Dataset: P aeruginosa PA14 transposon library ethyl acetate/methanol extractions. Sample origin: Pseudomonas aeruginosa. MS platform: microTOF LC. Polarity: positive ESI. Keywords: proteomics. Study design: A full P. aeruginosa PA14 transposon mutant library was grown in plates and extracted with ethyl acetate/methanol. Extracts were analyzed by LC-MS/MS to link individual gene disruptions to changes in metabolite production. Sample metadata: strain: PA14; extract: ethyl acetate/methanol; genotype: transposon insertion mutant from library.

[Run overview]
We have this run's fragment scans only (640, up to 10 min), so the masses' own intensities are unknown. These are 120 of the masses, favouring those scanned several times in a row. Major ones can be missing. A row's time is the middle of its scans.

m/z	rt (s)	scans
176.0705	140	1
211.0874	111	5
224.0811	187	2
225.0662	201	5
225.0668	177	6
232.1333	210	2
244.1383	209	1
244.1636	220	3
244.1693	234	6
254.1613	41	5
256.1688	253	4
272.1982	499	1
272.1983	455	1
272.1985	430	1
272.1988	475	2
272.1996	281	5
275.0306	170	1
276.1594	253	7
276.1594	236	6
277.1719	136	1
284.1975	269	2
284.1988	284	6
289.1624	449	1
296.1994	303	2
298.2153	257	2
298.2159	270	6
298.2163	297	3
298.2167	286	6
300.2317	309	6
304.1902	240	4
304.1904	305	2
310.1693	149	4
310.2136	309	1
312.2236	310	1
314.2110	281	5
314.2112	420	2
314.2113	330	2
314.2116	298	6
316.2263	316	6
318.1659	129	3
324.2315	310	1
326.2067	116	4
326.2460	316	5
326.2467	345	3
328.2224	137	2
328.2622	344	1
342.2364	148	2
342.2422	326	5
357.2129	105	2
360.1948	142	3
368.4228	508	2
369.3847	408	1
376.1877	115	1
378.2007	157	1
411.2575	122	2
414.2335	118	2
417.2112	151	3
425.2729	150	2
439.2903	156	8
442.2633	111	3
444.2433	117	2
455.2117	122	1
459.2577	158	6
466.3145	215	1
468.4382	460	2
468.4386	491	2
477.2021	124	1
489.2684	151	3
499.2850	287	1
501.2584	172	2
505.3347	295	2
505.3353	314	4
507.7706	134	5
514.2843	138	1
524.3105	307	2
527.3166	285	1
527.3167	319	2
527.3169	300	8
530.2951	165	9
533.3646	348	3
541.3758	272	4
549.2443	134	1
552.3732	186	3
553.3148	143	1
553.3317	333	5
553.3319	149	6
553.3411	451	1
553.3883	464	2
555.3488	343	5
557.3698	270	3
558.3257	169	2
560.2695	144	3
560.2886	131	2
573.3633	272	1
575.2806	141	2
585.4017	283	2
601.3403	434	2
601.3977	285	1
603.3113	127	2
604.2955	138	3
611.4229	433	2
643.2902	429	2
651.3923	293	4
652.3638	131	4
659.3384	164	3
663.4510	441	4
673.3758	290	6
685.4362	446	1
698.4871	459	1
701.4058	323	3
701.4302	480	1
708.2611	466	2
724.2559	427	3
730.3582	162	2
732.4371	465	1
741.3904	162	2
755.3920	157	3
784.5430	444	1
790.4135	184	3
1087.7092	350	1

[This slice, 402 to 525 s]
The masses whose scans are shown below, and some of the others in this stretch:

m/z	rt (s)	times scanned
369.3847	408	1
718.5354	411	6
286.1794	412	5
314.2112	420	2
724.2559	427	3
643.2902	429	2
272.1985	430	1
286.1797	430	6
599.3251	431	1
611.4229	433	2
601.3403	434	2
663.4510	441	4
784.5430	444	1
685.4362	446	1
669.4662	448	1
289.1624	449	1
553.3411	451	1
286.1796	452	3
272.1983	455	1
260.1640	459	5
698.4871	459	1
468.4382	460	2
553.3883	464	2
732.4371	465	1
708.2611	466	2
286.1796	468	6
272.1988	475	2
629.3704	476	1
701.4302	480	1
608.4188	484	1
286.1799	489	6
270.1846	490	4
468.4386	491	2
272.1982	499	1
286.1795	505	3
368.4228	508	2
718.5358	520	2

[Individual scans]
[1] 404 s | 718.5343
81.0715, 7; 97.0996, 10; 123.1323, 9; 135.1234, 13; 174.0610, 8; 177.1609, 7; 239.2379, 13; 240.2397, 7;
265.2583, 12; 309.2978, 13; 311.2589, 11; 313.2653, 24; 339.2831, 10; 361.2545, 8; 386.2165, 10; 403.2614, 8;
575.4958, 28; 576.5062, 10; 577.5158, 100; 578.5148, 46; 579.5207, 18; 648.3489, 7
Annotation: Losses from the precursor: C2H8NO4P to 577.5158. Ion C39H77NO8P+, likely [M+H]+ of C39H76NO8P; structure open. Estimated probability 0.94. Likely class: Glycerophospholipids.

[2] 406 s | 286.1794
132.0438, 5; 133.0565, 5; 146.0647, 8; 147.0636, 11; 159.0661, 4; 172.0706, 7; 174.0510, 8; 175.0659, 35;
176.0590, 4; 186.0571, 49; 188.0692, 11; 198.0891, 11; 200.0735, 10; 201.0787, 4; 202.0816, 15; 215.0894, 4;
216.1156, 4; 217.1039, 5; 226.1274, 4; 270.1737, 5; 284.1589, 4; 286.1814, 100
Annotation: Likely calcium adduct ion: CaC15H29NNa+. Estimated probability 0.79.

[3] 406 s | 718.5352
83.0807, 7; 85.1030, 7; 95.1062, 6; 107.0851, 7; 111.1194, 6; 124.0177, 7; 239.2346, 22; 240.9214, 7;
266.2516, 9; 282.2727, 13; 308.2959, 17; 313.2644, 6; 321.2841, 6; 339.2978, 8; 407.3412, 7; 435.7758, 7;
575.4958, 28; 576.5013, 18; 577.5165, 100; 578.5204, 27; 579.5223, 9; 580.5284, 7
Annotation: Losses from the precursor: C2H8NO4P to 577.5165. Fragment formulas: 576.5013 C36H66NO4+, 308.2959 C20H38NO+, 239.2346 C16H31O+, 107.0851 C8H11+, 85.1030 C6H13+. Probably PE 34:1, C39H76NO8P, as [M+H]+. Estimated probability 0.75.

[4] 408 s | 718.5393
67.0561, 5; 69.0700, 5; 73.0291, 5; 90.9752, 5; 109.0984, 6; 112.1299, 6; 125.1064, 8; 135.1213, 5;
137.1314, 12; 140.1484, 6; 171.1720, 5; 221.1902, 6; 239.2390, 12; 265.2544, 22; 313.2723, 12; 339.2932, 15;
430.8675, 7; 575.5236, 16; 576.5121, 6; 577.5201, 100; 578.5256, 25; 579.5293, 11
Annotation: Losses from the precursor: C2H8NO4P to 577.5201. Ion C39H77NO8P+, likely [M+H]+ of C39H76NO8P; structure open. Estimated probability 0.97. Likely class: Glycerophospholipids.

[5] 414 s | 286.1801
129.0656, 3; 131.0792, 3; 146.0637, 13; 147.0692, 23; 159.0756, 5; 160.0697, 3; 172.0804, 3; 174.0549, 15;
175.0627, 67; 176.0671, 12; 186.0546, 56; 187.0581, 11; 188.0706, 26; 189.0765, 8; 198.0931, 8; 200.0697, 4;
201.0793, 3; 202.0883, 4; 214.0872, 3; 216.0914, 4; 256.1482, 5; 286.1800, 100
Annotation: Likely calcium adduct ion: CaC15H29NNa+. Estimated probability 0.79.

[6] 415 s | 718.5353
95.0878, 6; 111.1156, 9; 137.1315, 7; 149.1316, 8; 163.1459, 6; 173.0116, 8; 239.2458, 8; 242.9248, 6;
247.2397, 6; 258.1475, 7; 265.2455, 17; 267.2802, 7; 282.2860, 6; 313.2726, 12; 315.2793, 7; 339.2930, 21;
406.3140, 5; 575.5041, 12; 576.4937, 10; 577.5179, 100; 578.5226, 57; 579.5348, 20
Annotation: Losses from the precursor: C2H8NO4P to 577.5179. Fragments: 579.5348 C37H71O4+, 578.5226 C33H73NO4P+, 577.5179 C37H69O4+, 575.5041 C37H67O4+, 313.2726 C19H37O3+, 111.1156 C8H15+. Ion C39H77NO8P+, likely [M+H]+ of C39H76NO8P; structure open. Estimated probability 0.94. Likely class: Glycerophospholipids.

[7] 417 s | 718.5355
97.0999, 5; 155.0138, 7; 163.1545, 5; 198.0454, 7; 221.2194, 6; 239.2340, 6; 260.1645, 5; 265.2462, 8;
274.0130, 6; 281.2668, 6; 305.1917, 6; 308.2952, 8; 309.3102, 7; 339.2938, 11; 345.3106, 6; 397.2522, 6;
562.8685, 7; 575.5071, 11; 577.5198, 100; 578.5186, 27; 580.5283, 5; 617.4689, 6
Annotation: Fragments: 617.4689 C38H66O4P+, 577.5198 C37H69O4+, 575.5071 C37H67O4+, 308.2952 C20H38NO+, 305.1917 C22H25O+, 97.0999 C7H13+. Ion C39H77NO8P+, likely [M+H]+ of C39H76NO8P; structure open. Estimated probability 0.93. Likely class: Glycerophospholipids.

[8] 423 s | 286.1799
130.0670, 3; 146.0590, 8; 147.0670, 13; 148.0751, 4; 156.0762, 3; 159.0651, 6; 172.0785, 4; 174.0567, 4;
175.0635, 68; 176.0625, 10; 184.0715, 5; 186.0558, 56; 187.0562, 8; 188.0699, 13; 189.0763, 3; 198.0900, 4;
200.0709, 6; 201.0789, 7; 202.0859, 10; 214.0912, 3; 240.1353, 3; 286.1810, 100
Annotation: Likely calcium adduct ion: CaC15H29NNa+. Estimated probability 0.79.

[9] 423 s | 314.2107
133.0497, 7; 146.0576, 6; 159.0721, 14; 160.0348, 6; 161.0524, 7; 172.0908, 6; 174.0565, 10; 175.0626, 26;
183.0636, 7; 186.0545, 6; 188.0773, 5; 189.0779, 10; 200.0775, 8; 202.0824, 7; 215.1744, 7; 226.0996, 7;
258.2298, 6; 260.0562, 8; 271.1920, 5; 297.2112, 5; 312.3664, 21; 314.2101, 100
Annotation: Tentative composition C20H28NO2+. A better scan would help confirm this.

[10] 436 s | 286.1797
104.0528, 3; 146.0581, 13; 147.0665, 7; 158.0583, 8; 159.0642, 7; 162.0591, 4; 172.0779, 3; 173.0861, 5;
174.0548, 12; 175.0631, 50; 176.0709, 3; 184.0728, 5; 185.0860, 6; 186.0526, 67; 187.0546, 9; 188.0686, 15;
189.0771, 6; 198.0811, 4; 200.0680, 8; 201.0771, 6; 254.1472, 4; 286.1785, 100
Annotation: Ion C18H24NO2+, likely [M+H]+ of C18H23NO2; structure open. Estimated probability 0.92. Likely class: Quinolines and derivatives.

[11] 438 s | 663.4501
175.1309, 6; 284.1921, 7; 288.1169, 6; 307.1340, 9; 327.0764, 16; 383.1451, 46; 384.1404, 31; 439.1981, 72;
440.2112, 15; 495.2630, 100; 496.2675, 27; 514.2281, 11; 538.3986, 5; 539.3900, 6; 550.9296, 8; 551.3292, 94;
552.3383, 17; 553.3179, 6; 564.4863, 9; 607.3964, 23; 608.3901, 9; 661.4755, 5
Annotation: Likely Tris(2,4-di-tert-butylphenyl)phosphate, CC(C)(C)c1ccc(OP(=O)(Oc2ccc(C(C)(C)C)cc2C(C)(C)C)Oc2ccc(C(C)(C)C)cc2C(C)(C)C)c(C(C)(C)C)c1 (C42H63O4P, [M+H]+). Estimated probability 0.82. Likely class: Organic phosphoric acids and derivatives.
Possible structures for C42H63O4P [M+H]+ (probability):
- Tris(2,4-di-tert-butylphenyl)phosphate, CC(C)(C)c1ccc(OP(=O)(Oc2ccc(C(C)(C)C)cc2C(C)(C)C)Oc2ccc(C(C)(C)C)cc2C(C)(C)C)c(C(C)(C)C)c1 82%
- none of these 18%

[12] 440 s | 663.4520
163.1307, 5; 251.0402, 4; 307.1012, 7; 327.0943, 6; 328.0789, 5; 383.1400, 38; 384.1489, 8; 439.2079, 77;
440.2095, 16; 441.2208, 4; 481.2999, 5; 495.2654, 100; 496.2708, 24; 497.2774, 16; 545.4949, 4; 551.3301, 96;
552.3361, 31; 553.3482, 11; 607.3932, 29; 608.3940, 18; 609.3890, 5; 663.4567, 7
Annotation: Likely Tris(2,4-di-tert-butylphenyl)phosphate, CC(C)(C)c1ccc(OP(=O)(Oc2ccc(C(C)(C)C)cc2C(C)(C)C)Oc2ccc(C(C)(C)C)cc2C(C)(C)C)c(C(C)(C)C)c1 (C42H63O4P, [M+H]+). Estimated probability 0.86. Likely class: Organic phosphoric acids and derivatives.
Possible structures for C42H63O4P [M+H]+ (probability):
- Tris(2,4-di-tert-butylphenyl)phosphate, CC(C)(C)c1ccc(OP(=O)(Oc2ccc(C(C)(C)C)cc2C(C)(C)C)Oc2ccc(C(C)(C)C)cc2C(C)(C)C)c(C(C)(C)C)c1 86%
- none of these 14%

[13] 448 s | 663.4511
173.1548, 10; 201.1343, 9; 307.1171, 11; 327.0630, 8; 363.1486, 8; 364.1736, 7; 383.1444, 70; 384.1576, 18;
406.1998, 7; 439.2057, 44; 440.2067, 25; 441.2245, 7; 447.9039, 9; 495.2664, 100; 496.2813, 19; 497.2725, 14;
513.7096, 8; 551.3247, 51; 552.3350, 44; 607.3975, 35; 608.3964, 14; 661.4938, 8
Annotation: Likely Tris(2,4-di-tert-butylphenyl)phosphate, CC(C)(C)c1ccc(OP(=O)(Oc2ccc(C(C)(C)C)cc2C(C)(C)C)Oc2ccc(C(C)(C)C)cc2C(C)(C)C)c(C(C)(C)C)c1 (C42H63O4P, [M+H]+). Estimated probability 0.79. Likely class: Organic phosphoric acids and derivatives.
Possible structures for C42H63O4P [M+H]+ (probability):
- Tris(2,4-di-tert-butylphenyl)phosphate, CC(C)(C)c1ccc(OP(=O)(Oc2ccc(C(C)(C)C)cc2C(C)(C)C)Oc2ccc(C(C)(C)C)cc2C(C)(C)C)c(C(C)(C)C)c1 79%
- none of these 21%

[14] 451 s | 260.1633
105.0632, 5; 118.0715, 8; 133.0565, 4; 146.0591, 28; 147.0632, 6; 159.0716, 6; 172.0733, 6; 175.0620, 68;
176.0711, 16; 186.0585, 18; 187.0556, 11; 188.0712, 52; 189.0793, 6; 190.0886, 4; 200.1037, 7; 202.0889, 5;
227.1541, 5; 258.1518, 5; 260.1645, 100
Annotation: Peaks explained: 188.0712 C11H10NO2+, 176.0711 C10H10NO2+, 146.0591 C9H8NO+. Ion C16H22NO2+, likely [M+H]+ of C16H21NO2; structure open. Estimated probability 0.75.
Possible structures for C16H21NO2 [M+H]+ (probability):
- 2-heptyl-3-hydroxy-4(1H)-Quinolone, CCCCCCCc1nc2ccccc2c(O)c1O 24%
- none of these 76%

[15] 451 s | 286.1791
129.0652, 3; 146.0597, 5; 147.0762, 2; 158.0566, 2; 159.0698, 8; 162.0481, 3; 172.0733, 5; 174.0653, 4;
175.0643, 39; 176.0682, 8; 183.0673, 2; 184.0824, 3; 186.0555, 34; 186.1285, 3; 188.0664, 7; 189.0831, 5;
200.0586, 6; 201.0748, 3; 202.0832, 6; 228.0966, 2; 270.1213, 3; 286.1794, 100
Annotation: Ion C18H24NO2+, likely [M+H]+ of C18H23NO2; structure open. Estimated probability 0.80. Likely class: Quinolines and derivatives. A better scan would help confirm this.

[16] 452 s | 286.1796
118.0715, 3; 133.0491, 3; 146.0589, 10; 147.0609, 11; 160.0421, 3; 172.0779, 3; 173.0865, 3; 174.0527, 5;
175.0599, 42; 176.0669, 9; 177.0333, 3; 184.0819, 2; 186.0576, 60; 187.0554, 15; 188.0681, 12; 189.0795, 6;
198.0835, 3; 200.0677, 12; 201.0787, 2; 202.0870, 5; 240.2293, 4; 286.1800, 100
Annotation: The ion is C18H24NO2+. A better scan would help confirm this. Some main peaks are unassigned, so the spectrum may be mixed.

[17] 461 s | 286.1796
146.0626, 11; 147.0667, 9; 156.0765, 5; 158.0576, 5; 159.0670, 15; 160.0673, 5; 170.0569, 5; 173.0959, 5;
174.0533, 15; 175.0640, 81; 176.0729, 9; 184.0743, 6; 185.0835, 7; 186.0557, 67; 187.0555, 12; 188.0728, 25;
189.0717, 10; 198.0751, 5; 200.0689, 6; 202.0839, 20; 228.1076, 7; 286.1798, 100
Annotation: Likely calcium adduct ion: CaC15H29NNa+. Estimated probability 0.79.

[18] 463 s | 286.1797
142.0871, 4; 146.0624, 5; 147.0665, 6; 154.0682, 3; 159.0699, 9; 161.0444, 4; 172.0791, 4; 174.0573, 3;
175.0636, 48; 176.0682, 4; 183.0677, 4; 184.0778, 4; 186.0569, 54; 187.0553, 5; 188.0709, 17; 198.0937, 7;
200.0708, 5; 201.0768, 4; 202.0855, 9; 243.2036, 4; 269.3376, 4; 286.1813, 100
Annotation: Likely calcium adduct ion: CaC15H29NNa+. Estimated probability 0.79.

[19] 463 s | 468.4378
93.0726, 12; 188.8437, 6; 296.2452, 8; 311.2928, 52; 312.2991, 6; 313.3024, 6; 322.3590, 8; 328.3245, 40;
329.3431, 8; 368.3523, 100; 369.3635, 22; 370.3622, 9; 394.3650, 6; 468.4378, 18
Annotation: Likely CCCCCCCCCCCCCCCCCC(=O)OCCN1C(C)(C)CC(O)CC1(C)C or a close isomer (C29H57NO3, [M+H]+). Estimated probability 0.74. Likely class: Fatty Acyls.

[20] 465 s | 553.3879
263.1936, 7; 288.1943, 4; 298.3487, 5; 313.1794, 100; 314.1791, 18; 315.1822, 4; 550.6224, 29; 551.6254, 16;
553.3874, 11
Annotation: Tentative composition C30H58NaO5S+. Estimated probability 0.71.
Possible structures for C30H58O5S [M+Na]+ (probability):
- Didodecyl 3,3'-sulphinylbispropionate, CCCCCCCCCCCCOC(=O)CC[S+]([O-])CCC(=O)OCCCCCCCCCCCC 37%
- none of these 63%

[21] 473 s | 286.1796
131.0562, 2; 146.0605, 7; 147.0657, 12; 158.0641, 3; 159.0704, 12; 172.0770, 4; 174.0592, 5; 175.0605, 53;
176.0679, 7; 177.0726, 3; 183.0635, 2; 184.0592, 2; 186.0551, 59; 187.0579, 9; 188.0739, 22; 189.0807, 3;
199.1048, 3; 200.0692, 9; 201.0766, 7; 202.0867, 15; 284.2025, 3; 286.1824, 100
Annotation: Assigned product ions: 202.0867 C12H12NO2+, 186.0551 C11H8NO2+. Ion C18H24NO2+, likely [M+H]+ of C18H23NO2; structure open.

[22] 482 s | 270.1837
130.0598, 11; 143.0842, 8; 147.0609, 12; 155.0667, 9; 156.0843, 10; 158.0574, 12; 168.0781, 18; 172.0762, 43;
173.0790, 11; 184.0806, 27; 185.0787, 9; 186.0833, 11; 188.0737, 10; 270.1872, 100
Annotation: Fragments: 172.0762 C11H10NO+, 143.0842 C11H11+. Tentative composition C18H24NO+.

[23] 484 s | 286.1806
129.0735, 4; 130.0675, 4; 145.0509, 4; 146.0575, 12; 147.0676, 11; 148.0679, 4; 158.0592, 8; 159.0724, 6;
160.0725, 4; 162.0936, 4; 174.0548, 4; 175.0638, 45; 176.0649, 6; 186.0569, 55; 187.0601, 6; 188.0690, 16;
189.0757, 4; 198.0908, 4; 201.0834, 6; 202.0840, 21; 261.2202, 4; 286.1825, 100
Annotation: Likely calcium adduct ion: CaC15H29NNa+. Estimated probability 0.79.

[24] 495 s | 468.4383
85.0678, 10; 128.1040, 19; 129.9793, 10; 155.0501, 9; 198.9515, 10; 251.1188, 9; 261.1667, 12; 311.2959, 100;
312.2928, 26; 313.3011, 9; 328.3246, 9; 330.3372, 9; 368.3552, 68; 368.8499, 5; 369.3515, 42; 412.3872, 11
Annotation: Tentatively CCCCCCCCCCCCCCCCCC(=O)OCCN1C(C)(C)CC(O)CC1(C)C or a related isomer (C29H57NO3, [M+H]+). Estimated probability 0.58. Likely class: Fatty Acyls.

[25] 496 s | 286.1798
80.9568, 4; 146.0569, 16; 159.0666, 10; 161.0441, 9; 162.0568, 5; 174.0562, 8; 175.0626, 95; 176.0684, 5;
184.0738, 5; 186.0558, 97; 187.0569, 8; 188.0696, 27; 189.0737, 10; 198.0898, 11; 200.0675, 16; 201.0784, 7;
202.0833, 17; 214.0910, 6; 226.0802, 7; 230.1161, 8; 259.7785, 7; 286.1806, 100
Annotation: Likely calcium adduct ion: CaC15H29NNa+. Estimated probability 0.79.

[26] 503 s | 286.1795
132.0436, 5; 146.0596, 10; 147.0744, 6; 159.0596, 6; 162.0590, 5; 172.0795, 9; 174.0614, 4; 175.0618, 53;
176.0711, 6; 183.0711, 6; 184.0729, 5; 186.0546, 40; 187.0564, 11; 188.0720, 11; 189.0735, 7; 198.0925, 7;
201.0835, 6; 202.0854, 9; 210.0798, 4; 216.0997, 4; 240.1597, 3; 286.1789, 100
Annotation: Ion C18H24NO2+, likely [M+H]+ of C18H23NO2; structure open. Estimated probability 0.88. Likely class: Quinolines and derivatives.
Possible structures for C18H23NO2 [M+H]+ (probability):
- 1-hydroxy-2-(non-1-en-1-yl)quinolin-4-one, CCCCCCCC=Cc1cc(=O)c2ccccc2n1O 31%
- CCCCCCCC=Cc1[nH]c2ccccc2c(=O)c1O (in silico) 12%
- none of these 57%

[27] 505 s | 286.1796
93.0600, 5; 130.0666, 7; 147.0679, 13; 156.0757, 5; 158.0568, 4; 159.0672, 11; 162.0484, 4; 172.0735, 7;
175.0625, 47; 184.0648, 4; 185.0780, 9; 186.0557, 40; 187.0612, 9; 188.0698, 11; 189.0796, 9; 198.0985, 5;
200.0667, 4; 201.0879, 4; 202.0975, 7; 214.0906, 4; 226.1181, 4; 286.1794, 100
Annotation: Ion C18H24NO2+, likely [M+H]+ of C18H23NO2; structure open. Estimated probability 0.83.
Possible structures for C18H23NO2 [M+H]+ (probability):
- 1-hydroxy-2-(non-1-en-1-yl)quinolin-4-one, CCCCCCCC=Cc1cc(=O)c2ccccc2n1O 36%
- 1-hydroxy-2-[(E)-non-2-enyl]quinolin-4-one, CCCCCCC=CCc1cc(=O)c2ccccc2n1O 5%
- none of these 59%

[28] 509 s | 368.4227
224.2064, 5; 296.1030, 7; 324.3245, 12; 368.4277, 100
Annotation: Tentative composition C25H54N+. A better scan would help confirm this.

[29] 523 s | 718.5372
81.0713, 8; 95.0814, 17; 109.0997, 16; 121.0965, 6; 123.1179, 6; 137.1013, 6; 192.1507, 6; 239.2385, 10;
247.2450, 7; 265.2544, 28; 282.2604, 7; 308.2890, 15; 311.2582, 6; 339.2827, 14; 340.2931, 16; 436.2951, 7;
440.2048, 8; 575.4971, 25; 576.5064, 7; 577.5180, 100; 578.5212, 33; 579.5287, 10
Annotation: Losses from the precursor: C2H8NO4P to 577.5180. Tentative composition C39H77NO8P+. A better scan would help confirm this. Estimated probability 0.79.

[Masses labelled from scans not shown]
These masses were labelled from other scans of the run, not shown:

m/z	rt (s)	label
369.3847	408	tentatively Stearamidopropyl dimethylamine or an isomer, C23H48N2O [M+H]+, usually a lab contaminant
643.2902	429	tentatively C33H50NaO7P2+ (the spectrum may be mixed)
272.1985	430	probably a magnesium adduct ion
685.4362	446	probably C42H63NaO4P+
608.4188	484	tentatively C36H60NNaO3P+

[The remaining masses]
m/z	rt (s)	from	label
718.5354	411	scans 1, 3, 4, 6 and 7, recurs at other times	likely PE 34:1, C39H76NO8P [M+H]+ (perhaps background, or a peak's tail)
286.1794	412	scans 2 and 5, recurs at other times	probably a calcium adduct ion (perhaps background, or a peak's tail)
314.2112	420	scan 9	tentatively C20H28NO2+
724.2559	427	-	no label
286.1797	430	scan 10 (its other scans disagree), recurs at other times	probably C18H23NO2 [M+H]+ (perhaps background, or a peak's tail)
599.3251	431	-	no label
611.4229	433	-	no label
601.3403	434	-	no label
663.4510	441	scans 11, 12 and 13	likely Tris(2,4-di-tert-butylphenyl)phosphate, C42H63O4P [M+H]+, usually a lab contaminant
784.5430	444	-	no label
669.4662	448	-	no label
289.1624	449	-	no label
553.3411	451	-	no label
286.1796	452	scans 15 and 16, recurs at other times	probably C18H23NO2 [M+H]+ (perhaps background, or a peak's tail)
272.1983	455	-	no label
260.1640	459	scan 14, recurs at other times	probably C16H21NO2 [M+H]+ (perhaps background, or a peak's tail)
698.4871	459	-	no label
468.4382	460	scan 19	likely CCCCCCCCCCCCCCCCCC(=O)OCCN1C(C)(C)CC(O)CC1(C)C or an isomer, C29H57NO3 [M+H]+, usually a lab contaminant
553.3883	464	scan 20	tentatively C30H58NaO5S+
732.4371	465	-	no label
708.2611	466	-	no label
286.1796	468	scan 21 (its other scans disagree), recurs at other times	probably C18H23NO2 [M+H]+ (perhaps background, or a peak's tail)
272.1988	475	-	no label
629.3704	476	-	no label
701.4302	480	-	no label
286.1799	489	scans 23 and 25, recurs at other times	probably a calcium adduct ion (perhaps background, or a peak's tail)
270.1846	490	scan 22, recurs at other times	tentatively C18H24NO+ (perhaps background, or a peak's tail)
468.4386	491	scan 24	tentatively CCCCCCCCCCCCCCCCCC(=O)OCCN1C(C)(C)CC(O)CC1(C)C or an isomer, C29H57NO3 [M+H]+, usually a lab contaminant
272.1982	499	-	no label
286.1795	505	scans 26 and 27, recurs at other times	probably C18H23NO2 [M+H]+ (perhaps background, or a peak's tail)
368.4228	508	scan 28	tentatively C25H54N+
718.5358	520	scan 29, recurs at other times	tentatively C39H77NO8P+ (perhaps background, or a peak's tail)